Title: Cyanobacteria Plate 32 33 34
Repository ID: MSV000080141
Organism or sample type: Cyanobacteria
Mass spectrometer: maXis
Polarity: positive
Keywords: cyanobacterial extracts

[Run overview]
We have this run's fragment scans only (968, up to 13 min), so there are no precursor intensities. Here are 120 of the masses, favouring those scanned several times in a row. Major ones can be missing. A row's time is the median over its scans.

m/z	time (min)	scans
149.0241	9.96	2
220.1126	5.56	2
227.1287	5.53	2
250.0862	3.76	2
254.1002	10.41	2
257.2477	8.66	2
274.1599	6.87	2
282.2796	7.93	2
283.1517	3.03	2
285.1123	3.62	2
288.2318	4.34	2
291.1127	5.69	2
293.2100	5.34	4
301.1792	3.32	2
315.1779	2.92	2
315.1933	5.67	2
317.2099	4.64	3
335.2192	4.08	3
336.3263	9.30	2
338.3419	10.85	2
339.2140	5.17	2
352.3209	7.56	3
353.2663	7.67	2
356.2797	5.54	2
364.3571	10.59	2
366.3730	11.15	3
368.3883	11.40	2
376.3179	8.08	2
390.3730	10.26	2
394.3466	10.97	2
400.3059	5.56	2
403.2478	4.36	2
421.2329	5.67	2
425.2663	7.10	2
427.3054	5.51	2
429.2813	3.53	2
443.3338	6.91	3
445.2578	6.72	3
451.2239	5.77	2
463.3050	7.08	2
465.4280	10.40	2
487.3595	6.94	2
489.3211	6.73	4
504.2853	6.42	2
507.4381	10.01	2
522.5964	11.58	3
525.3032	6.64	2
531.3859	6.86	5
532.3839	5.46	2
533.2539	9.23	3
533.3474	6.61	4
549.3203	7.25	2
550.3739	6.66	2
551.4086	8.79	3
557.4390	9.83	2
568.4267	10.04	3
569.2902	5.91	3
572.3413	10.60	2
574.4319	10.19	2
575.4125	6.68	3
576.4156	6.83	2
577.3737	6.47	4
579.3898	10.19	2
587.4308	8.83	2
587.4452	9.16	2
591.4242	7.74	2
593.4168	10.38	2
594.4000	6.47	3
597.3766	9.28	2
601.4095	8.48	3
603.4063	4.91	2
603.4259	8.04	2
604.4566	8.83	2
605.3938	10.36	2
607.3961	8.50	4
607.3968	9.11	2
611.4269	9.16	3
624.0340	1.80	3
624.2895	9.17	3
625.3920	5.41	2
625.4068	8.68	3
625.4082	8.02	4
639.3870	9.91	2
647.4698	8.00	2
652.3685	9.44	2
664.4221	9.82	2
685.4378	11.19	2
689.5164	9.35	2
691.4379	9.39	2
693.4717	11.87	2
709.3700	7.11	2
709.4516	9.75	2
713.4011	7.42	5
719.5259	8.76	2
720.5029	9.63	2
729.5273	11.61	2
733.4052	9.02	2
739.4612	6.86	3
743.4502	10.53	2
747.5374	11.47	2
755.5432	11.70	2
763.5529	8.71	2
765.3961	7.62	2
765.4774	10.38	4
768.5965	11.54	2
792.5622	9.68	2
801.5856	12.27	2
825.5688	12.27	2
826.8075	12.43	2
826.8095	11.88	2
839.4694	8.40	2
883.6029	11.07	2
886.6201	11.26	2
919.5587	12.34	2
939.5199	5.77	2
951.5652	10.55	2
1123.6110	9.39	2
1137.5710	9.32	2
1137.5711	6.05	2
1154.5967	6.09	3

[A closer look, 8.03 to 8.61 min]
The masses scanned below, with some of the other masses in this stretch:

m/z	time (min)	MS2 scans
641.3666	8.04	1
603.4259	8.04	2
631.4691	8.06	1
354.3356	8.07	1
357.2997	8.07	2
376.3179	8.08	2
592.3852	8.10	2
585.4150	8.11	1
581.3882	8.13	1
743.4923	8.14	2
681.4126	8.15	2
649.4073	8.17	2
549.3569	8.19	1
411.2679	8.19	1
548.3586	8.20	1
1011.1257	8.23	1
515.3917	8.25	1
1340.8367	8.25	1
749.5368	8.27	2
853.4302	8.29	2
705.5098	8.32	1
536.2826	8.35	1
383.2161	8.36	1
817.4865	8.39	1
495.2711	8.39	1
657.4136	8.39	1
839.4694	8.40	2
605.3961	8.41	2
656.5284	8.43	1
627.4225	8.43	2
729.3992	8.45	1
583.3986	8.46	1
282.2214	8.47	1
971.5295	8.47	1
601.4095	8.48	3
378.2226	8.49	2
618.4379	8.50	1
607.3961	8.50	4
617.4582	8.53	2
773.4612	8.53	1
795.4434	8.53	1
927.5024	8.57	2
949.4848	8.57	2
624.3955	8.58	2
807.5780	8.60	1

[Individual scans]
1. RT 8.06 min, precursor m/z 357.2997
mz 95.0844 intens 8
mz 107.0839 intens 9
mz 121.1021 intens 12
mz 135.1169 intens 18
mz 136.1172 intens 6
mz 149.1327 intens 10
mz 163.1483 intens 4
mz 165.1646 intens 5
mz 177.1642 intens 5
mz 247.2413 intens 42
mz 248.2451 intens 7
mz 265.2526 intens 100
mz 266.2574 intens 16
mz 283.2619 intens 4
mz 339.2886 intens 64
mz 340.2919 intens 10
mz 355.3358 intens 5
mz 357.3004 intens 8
C21H40O4, [M+H]+: MG 18:1 or an isomer (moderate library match). Belongs to monoacylglycerol.
Annotated peaks:
- 95.0844: C7H11+
- 121.1021: C9H13+
- 135.1169: C10H15+
- 149.1327: C11H17+
- 163.1483: C12H19+
- 165.1646: C12H21+
- 177.1642: C13H21+
- 247.2413: C18H31+
- 265.2526: C18H33O+ loss of C3H8O3
- 283.2619: C18H35O2+ loss of C3H6O2
- 339.2886: C21H39O3+ loss of H2O
- 357.3004: precursor

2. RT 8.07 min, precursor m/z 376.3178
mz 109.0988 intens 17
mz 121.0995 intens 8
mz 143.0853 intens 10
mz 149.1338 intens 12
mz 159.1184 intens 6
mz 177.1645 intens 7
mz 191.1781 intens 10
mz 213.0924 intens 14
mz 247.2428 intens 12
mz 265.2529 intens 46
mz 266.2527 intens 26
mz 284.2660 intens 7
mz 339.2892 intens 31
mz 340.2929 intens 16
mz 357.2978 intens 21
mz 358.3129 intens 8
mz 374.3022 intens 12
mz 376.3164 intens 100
Composition C22H43NNaO2+; not identified further. This ion alone may not settle the call.
Annotated peaks:
- 177.1645: C13H21+
- 247.2428: C18H31+
- 265.2529: C18H33O+
- 376.3164: precursor

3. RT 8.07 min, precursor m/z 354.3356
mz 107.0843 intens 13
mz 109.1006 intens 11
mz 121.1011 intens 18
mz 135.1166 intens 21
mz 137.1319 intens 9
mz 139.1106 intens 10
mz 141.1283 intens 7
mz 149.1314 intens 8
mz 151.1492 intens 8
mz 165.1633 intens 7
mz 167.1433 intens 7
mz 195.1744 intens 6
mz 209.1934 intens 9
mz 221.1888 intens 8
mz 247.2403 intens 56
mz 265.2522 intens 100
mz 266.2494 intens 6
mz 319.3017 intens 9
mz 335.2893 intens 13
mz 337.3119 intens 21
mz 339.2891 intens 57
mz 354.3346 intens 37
Composition C22H44NO2+; not identified further.
Annotated peaks:
- 109.1006: C8H13+
- 121.1011: C9H13+
- 135.1166: C10H15+
- 137.1319: C10H17+
- 139.1106: C9H15O+
- 141.1283: C9H17O+
- 149.1314: C11H17+
- 165.1633: C12H21+
- 167.1433: C11H19O+
- 195.1744: C13H23O+
- 265.2522: C18H33O+ loss of C4H11NO
- 266.2494: C17H32NO+ loss of C5H12O
- 337.3119: C22H41O2+ loss of NH3
- 354.3346: precursor

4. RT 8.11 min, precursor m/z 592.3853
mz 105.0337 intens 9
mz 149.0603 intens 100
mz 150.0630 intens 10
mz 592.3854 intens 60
Ion C33H54NO8+, likely [M+NH4]+ of C33H50O8; structure open. Likely class: Benzene and substituted derivatives.
Structure candidates for C33H50O8 [M+NH4]+, most likely first:
- 0.16 CCCCCCCCc1ccc(OCCOCCOCCOCCOCCOCCOC(=O)c2ccccc2)cc1
- 0.15 CC(C)(C)CC(C)(C)c1ccc(OCCOCCOCCOCCOCCOCCOC(=O)c2ccccc2)cc1 (in silico)
- 0.69 none of these
Annotated peaks:
- 105.0337: C7H5O+
- 149.0603: C9H9O2+
- 592.3854: precursor

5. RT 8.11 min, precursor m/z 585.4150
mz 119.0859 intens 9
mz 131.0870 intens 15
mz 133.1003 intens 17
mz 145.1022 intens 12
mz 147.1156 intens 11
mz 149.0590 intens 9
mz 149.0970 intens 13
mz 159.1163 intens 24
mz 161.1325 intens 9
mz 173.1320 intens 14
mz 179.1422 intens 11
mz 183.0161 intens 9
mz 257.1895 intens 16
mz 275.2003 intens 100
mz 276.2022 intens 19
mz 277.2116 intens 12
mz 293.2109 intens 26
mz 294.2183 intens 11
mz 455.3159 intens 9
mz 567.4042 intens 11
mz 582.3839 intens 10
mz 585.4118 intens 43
Composition C36H57O6+; not identified further.
Annotated peaks:
- 119.0859: C9H11+
- 133.1003: C10H13+
- 145.1022: C11H13+
- 147.1156: C11H15+
- 149.0590: C9H9O2+
- 149.0970: C10H13O+
- 159.1163: C12H15+
- 161.1325: C12H17+
- 173.1320: C13H17+
- 179.1422: C12H19O+
- 257.1895: C18H25O+
- 275.2003: C18H27O2+
- 293.2109: C18H29O3+
- 294.2183: C18H30O3+•
- 455.3159: C29H43O4+
- 567.4042: C36H55O5+ loss of H2O
- 585.4118: precursor

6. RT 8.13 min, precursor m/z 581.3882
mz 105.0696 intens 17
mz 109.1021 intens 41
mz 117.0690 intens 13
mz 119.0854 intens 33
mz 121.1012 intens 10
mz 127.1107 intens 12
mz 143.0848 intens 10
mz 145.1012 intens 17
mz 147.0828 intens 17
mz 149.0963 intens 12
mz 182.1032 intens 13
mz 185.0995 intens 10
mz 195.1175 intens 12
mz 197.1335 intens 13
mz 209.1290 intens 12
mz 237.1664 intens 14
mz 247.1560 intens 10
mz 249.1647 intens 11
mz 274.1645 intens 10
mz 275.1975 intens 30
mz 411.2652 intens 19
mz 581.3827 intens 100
Fragments with one fitting formula: 145.1012 C11H13+, 143.0848 C11H11+, 121.1012 C9H13+, 119.0854 C9H11+, 109.1021 C8H13+, 105.0696 C8H9+.

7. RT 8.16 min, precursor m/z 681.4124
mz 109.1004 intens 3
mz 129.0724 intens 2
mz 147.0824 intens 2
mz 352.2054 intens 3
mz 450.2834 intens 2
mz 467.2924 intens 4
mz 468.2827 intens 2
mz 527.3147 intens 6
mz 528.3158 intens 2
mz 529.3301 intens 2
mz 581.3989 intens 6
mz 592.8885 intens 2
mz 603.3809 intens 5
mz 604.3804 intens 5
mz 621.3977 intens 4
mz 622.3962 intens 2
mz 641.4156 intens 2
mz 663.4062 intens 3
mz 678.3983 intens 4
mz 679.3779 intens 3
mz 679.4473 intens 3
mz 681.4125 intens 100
Fragments with one fitting formula: 109.1004 C8H13+.

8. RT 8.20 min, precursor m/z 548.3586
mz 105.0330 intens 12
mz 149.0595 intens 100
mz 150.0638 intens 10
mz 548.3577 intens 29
Ion C31H50NO7+, likely [M+NH4]+ of C31H46O7; structure open. Likely class: Benzene and substituted derivatives.
Structure candidates for C31H46O7 [M+NH4]+, most likely first:
- 0.16 CC(C)(C)CC(C)(C)c1ccc(OCCOCCOCCOCCOCCOC(=O)c2ccccc2)cc1 (in silico)
- 0.14 CCCCCCCCc1ccc(OCCOCCOCCOCCOCCOC(=O)c2ccccc2)cc1
- 0.70 none of these
Annotated peaks:
- 105.0330: C7H5O+
- 149.0595: C9H9O2+
- 548.3577: precursor

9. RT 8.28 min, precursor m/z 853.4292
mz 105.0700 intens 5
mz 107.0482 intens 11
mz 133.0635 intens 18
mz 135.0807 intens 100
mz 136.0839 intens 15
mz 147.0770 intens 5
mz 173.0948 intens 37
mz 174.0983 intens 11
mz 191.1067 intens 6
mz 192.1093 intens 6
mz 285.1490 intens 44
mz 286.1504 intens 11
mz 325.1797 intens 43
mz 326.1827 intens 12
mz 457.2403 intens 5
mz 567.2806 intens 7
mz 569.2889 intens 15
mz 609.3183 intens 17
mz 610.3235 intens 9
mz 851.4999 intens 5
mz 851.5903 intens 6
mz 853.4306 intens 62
Tentative composition C54H61O9+.
Structure candidates for C54H60O9 [M+H]+, most likely first:
- 0.21 CC1(C)c2ccc(cc2)OCC(O)COc2ccc(cc2)C(C)(C)c2ccc(cc2)OCC(O)COc2ccc(cc2)C(C)(C)c2ccc(cc2)OCC(O)COc2ccc1cc2
- 0.05 C=C(C)c1ccc(OCC(O)COc2ccc(C(C)(C)c3ccc(OCC(O)COc4ccc(C(C)(C)c5ccc(OCC(O)COc6ccccc6)cc5)cc4)cc3)cc2)cc1 (in silico)
- 0.04 CC(C)(c1ccc(O)cc1)c1ccc(OCC(O)COc2ccc(C(C)(C)c3ccc(OCC(O)COc4ccc(C(C)(C)c5ccc(OCC6CO6)cc5)cc4)cc3)cc2)cc1 (in silico)
- 0.70 none of these
Annotated peaks:
- 105.0700: C8H9+
- 107.0482: C7H7O+
- 135.0807: C9H11O+
- 173.0948: C12H13O+
- 191.1067: C12H15O2+
- 285.1490: C18H21O3+
- 325.1797: C21H25O3+
- 457.2403: C23H37O9+
- 569.2889: C36H41O6+
- 609.3183: C39H45O6+
- 853.4306: precursor

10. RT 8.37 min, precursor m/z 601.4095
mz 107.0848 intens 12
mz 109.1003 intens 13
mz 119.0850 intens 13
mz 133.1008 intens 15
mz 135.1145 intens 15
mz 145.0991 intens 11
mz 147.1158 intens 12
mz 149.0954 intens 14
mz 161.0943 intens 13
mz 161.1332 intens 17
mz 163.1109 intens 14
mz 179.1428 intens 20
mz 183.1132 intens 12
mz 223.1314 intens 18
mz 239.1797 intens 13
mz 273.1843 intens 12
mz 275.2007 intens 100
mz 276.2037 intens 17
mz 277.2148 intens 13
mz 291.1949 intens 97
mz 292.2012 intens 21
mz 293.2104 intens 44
Ranked ion formulas (unconfirmed): C34H58NaO7+, score 0.08. Fragments with one fitting formula: 161.1332 C12H17+, 133.1008 C10H13+, 119.0850 C9H11+, 107.0848 C8H11+.

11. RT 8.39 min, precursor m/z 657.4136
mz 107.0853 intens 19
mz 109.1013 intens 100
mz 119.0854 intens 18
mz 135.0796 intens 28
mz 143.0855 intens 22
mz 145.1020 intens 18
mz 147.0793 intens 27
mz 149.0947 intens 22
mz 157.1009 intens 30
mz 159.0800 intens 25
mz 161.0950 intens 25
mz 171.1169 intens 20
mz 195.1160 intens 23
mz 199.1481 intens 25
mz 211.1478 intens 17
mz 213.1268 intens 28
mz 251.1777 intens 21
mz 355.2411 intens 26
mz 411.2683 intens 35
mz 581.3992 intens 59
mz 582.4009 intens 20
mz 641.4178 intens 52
Tentative composition C42H57O6+.
Annotated peaks:
- 107.0853: C8H11+
- 109.1013: C8H13+
- 119.0854: C9H11+
- 135.0796: C9H11O+
- 143.0855: C11H11+
- 145.1020: C11H13+
- 147.0793: C10H11O+
- 157.1009: C12H13+
- 159.0800: C11H11O+
- 161.0950: C11H13O+
- 171.1169: C13H15+
- 195.1160: C15H15+
- 199.1481: C15H19+
- 211.1478: C16H19+
- 213.1268: C15H17O+
- 251.1777: C19H23+
- 355.2411: C27H31+
- 411.2683: C30H35O+
- 581.3992: C40H53O3+ loss of C2H4O3

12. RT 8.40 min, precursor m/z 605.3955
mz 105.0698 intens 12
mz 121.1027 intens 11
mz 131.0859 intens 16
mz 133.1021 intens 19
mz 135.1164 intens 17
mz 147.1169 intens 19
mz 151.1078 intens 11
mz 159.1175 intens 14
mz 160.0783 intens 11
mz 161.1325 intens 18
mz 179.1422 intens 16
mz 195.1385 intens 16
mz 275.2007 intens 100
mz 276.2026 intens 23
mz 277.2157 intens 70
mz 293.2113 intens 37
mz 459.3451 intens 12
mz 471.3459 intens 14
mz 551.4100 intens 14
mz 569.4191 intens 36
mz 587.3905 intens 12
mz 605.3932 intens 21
Mass differences fit HCl to 569.4191. Fragments with one fitting formula: 161.1325 C12H17+, 159.1175 C12H15+, 147.1169 C11H15+, 135.1164 C10H15+, 133.1021 C10H13+, 131.0859 C10H11+, 105.0698 C8H9+.

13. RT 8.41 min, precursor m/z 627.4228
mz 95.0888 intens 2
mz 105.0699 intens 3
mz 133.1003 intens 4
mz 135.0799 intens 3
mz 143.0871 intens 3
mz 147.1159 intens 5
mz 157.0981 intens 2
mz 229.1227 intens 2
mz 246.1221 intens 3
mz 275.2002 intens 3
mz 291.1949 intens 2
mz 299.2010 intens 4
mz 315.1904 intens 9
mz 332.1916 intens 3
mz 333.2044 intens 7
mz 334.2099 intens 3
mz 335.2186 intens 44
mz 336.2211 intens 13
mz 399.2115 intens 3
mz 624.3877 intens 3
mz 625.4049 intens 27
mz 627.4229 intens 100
Ranked ion formulas (unconfirmed): C33H59N2O9+, score 0.10. Fragments with one fitting formula: 105.0699 C8H9+.

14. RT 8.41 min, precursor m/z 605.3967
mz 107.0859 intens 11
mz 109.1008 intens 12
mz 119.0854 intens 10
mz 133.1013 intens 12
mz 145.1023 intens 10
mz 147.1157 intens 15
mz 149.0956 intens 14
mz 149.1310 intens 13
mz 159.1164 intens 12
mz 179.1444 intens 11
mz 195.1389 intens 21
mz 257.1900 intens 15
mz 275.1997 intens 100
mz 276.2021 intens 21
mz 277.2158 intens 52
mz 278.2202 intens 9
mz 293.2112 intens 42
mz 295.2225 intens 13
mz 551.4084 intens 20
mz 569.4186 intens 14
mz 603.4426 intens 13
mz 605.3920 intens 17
Mass differences fit HCl to 569.4186. Fragments with one fitting formula: 159.1164 C12H15+, 133.1013 C10H13+, 119.0854 C9H11+, 109.1008 C8H13+, 107.0859 C8H11+.

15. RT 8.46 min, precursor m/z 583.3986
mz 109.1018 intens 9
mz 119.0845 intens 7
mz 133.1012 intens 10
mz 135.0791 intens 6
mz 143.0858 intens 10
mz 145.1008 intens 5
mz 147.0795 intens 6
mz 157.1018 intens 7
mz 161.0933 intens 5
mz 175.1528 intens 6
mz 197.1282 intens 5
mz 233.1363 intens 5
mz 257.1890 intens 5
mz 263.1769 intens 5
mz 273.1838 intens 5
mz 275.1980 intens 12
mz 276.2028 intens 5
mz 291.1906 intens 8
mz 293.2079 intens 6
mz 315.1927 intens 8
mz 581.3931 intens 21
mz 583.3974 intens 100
Fragments with one fitting formula: 157.1018 C12H13+, 145.1008 C11H13+, 143.0858 C11H11+, 133.1012 C10H13+, 109.1018 C8H13+.

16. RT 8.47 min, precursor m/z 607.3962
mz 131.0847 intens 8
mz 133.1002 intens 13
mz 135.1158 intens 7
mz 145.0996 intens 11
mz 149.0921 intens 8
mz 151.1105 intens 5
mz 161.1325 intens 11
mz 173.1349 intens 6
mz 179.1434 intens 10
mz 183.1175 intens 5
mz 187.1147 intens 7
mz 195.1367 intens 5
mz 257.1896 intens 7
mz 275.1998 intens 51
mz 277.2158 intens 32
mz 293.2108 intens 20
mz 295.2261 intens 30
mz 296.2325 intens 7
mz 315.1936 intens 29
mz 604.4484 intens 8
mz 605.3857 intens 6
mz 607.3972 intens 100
Fragments with one fitting formula: 161.1325 C12H17+, 131.0847 C10H11+.

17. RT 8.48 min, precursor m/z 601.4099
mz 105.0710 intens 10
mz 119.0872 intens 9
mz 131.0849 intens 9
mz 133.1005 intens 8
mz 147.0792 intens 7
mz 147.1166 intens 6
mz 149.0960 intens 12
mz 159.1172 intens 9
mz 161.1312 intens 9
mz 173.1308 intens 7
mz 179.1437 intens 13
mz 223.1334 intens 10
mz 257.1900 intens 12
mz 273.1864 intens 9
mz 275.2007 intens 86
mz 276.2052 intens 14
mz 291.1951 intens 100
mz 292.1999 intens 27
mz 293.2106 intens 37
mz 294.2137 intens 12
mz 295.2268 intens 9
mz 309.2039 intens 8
Fragments with one fitting formula: 159.1172 C12H15+, 147.1166 C11H15+, 133.1005 C10H13+, 131.0849 C10H11+.

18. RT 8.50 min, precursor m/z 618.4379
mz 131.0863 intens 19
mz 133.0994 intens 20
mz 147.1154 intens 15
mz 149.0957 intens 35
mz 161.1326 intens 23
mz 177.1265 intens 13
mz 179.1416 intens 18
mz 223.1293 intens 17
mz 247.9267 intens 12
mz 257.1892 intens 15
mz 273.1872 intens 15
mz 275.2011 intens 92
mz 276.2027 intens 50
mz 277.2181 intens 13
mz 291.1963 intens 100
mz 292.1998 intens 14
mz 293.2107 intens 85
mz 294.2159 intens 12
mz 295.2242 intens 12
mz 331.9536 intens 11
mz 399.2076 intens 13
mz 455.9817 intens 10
Tentative composition C36H60NO7+.
Annotated peaks:
- 131.0863: C10H11+
- 149.0957: C10H13O+
- 161.1326: C12H17+
- 177.1265: C12H17O+
- 257.1892: C18H25O+
- 275.2011: C18H27O2+
- 291.1963: C18H27O3+
- 293.2107: C18H29O3+

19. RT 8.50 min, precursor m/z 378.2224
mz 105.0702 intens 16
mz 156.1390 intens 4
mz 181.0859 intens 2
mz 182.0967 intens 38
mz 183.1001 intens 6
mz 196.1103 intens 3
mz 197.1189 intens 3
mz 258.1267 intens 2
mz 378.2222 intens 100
Tentatively 4-(1-phenylethyl)-N-[4-(1-phenylethyl)phenyl]aniline, CC(c1ccccc1)c1ccc(Nc2ccc(C(C)c3ccccc3)cc2)cc1 (C28H27N, [M+H]+). Likely class: Benzene and substituted derivatives.
Structure candidates for C28H27N [M+H]+, most likely first:
- 0.68 4-(1-phenylethyl)-N-[4-(1-phenylethyl)phenyl]aniline, CC(c1ccccc1)c1ccc(Nc2ccc(C(C)c3ccccc3)cc2)cc1
- 0.32 none of these
Annotated peaks:
- 105.0702: C8H9+
- 182.0967: C13H12N+
- 258.1267: C19H16N+
- 378.2222: precursor

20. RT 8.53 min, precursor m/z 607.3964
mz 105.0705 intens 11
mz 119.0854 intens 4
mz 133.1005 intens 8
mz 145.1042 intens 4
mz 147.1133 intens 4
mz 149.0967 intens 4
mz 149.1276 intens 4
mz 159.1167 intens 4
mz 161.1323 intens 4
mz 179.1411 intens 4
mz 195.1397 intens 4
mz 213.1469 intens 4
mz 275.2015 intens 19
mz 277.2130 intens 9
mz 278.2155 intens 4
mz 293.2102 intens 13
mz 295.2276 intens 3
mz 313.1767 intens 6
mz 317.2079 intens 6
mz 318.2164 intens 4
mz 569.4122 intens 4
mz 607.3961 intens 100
Fragments with one fitting formula: 161.1323 C12H17+, 159.1167 C12H15+, 149.1276 C6H17N2O2+, 149.0967 C10H13O+, 133.1005 C10H13+, 119.0854 C9H11+, 105.0705 C8H9+.

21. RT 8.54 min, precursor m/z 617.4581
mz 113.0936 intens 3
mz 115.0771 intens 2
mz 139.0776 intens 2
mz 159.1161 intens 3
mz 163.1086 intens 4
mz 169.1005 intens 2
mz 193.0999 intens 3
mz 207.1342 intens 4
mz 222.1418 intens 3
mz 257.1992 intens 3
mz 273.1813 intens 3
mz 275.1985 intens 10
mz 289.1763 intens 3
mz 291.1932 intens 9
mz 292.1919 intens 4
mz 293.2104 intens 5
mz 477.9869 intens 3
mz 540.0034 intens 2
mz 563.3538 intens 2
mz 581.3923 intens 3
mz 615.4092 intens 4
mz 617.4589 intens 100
Fragments with one fitting formula: 169.1005 C13H13+, 159.1161 C12H15+.

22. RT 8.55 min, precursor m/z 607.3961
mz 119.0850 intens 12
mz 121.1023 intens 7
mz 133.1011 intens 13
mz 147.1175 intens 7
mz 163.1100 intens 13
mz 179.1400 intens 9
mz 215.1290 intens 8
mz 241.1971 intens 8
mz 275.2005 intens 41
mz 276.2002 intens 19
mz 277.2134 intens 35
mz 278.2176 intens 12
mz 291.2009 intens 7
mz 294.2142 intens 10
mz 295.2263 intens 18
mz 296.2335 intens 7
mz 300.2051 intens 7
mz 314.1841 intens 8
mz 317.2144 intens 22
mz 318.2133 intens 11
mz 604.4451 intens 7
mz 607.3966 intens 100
Fragments with one fitting formula: 147.1175 C11H15+, 133.1011 C10H13+, 119.0850 C9H11+.

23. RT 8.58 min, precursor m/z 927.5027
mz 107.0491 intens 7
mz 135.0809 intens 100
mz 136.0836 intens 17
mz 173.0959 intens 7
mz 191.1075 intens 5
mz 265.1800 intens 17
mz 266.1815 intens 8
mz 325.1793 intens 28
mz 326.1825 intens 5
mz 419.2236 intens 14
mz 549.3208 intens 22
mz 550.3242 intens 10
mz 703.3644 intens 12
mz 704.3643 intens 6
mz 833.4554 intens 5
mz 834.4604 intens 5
Tentative composition C54H67N6O8+.
Annotated peaks:
- 107.0491: C7H7O+
- 135.0809: C9H11O+
- 173.0959: C12H13O+
- 191.1075: C12H15O2+
- 265.1800: C16H25O3+
- 266.1815: C9H24N5O4+
- 325.1793: C21H25O3+
- 833.4554: C48H61N6O7+ loss of C6H6O
- 834.4604: C52H60N5O5+ loss of C2H7NO3

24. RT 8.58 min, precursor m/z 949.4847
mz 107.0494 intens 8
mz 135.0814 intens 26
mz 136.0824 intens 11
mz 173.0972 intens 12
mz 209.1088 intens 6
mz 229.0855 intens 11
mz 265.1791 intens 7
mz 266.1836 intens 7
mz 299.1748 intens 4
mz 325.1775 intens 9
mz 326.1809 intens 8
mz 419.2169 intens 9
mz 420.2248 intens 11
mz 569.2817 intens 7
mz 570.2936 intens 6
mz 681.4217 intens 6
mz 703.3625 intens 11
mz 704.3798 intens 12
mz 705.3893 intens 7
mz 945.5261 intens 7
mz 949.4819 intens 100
Fragments with one fitting formula: 135.0814 C9H11O+, 107.0494 C7H7O+.

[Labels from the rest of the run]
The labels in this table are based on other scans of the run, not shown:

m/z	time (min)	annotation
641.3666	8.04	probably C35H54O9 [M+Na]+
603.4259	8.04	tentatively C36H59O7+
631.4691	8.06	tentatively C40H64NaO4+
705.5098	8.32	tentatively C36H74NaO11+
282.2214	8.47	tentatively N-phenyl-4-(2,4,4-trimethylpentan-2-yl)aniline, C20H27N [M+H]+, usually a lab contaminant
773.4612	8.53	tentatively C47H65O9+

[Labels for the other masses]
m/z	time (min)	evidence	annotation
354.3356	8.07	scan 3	C22H44NO2+
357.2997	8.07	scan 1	tentatively MG 18:1 or an isomer, C21H40O4 [M+H]+
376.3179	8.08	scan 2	probably C22H43NNaO2+
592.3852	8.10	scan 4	probably C33H50O8 [M+NH4]+
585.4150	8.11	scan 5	C36H57O6+
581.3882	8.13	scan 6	unknown
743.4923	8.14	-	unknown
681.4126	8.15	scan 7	unknown
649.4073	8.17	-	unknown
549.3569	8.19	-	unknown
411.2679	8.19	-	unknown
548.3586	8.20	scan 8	probably C31H46O7 [M+NH4]+
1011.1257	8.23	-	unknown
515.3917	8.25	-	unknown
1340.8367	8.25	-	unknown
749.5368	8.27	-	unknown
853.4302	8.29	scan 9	tentatively C54H61O9+
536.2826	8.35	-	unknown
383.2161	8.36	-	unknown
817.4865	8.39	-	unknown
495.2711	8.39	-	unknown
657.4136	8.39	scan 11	tentatively C42H57O6+
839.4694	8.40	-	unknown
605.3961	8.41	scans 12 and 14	unknown
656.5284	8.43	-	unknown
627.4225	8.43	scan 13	unknown
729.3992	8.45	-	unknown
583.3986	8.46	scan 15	unknown
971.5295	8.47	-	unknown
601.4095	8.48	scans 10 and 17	unknown
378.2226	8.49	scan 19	tentatively 4-(1-phenylethyl)-N-[4-(1-phenylethyl)phenyl]aniline, C28H27N [M+H]+, usually a lab contaminant
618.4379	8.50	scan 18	tentatively C36H60NO7+
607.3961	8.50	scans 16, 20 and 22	unknown
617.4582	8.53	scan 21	unknown
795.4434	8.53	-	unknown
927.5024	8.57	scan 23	tentatively C54H67N6O8+
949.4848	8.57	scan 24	unknown
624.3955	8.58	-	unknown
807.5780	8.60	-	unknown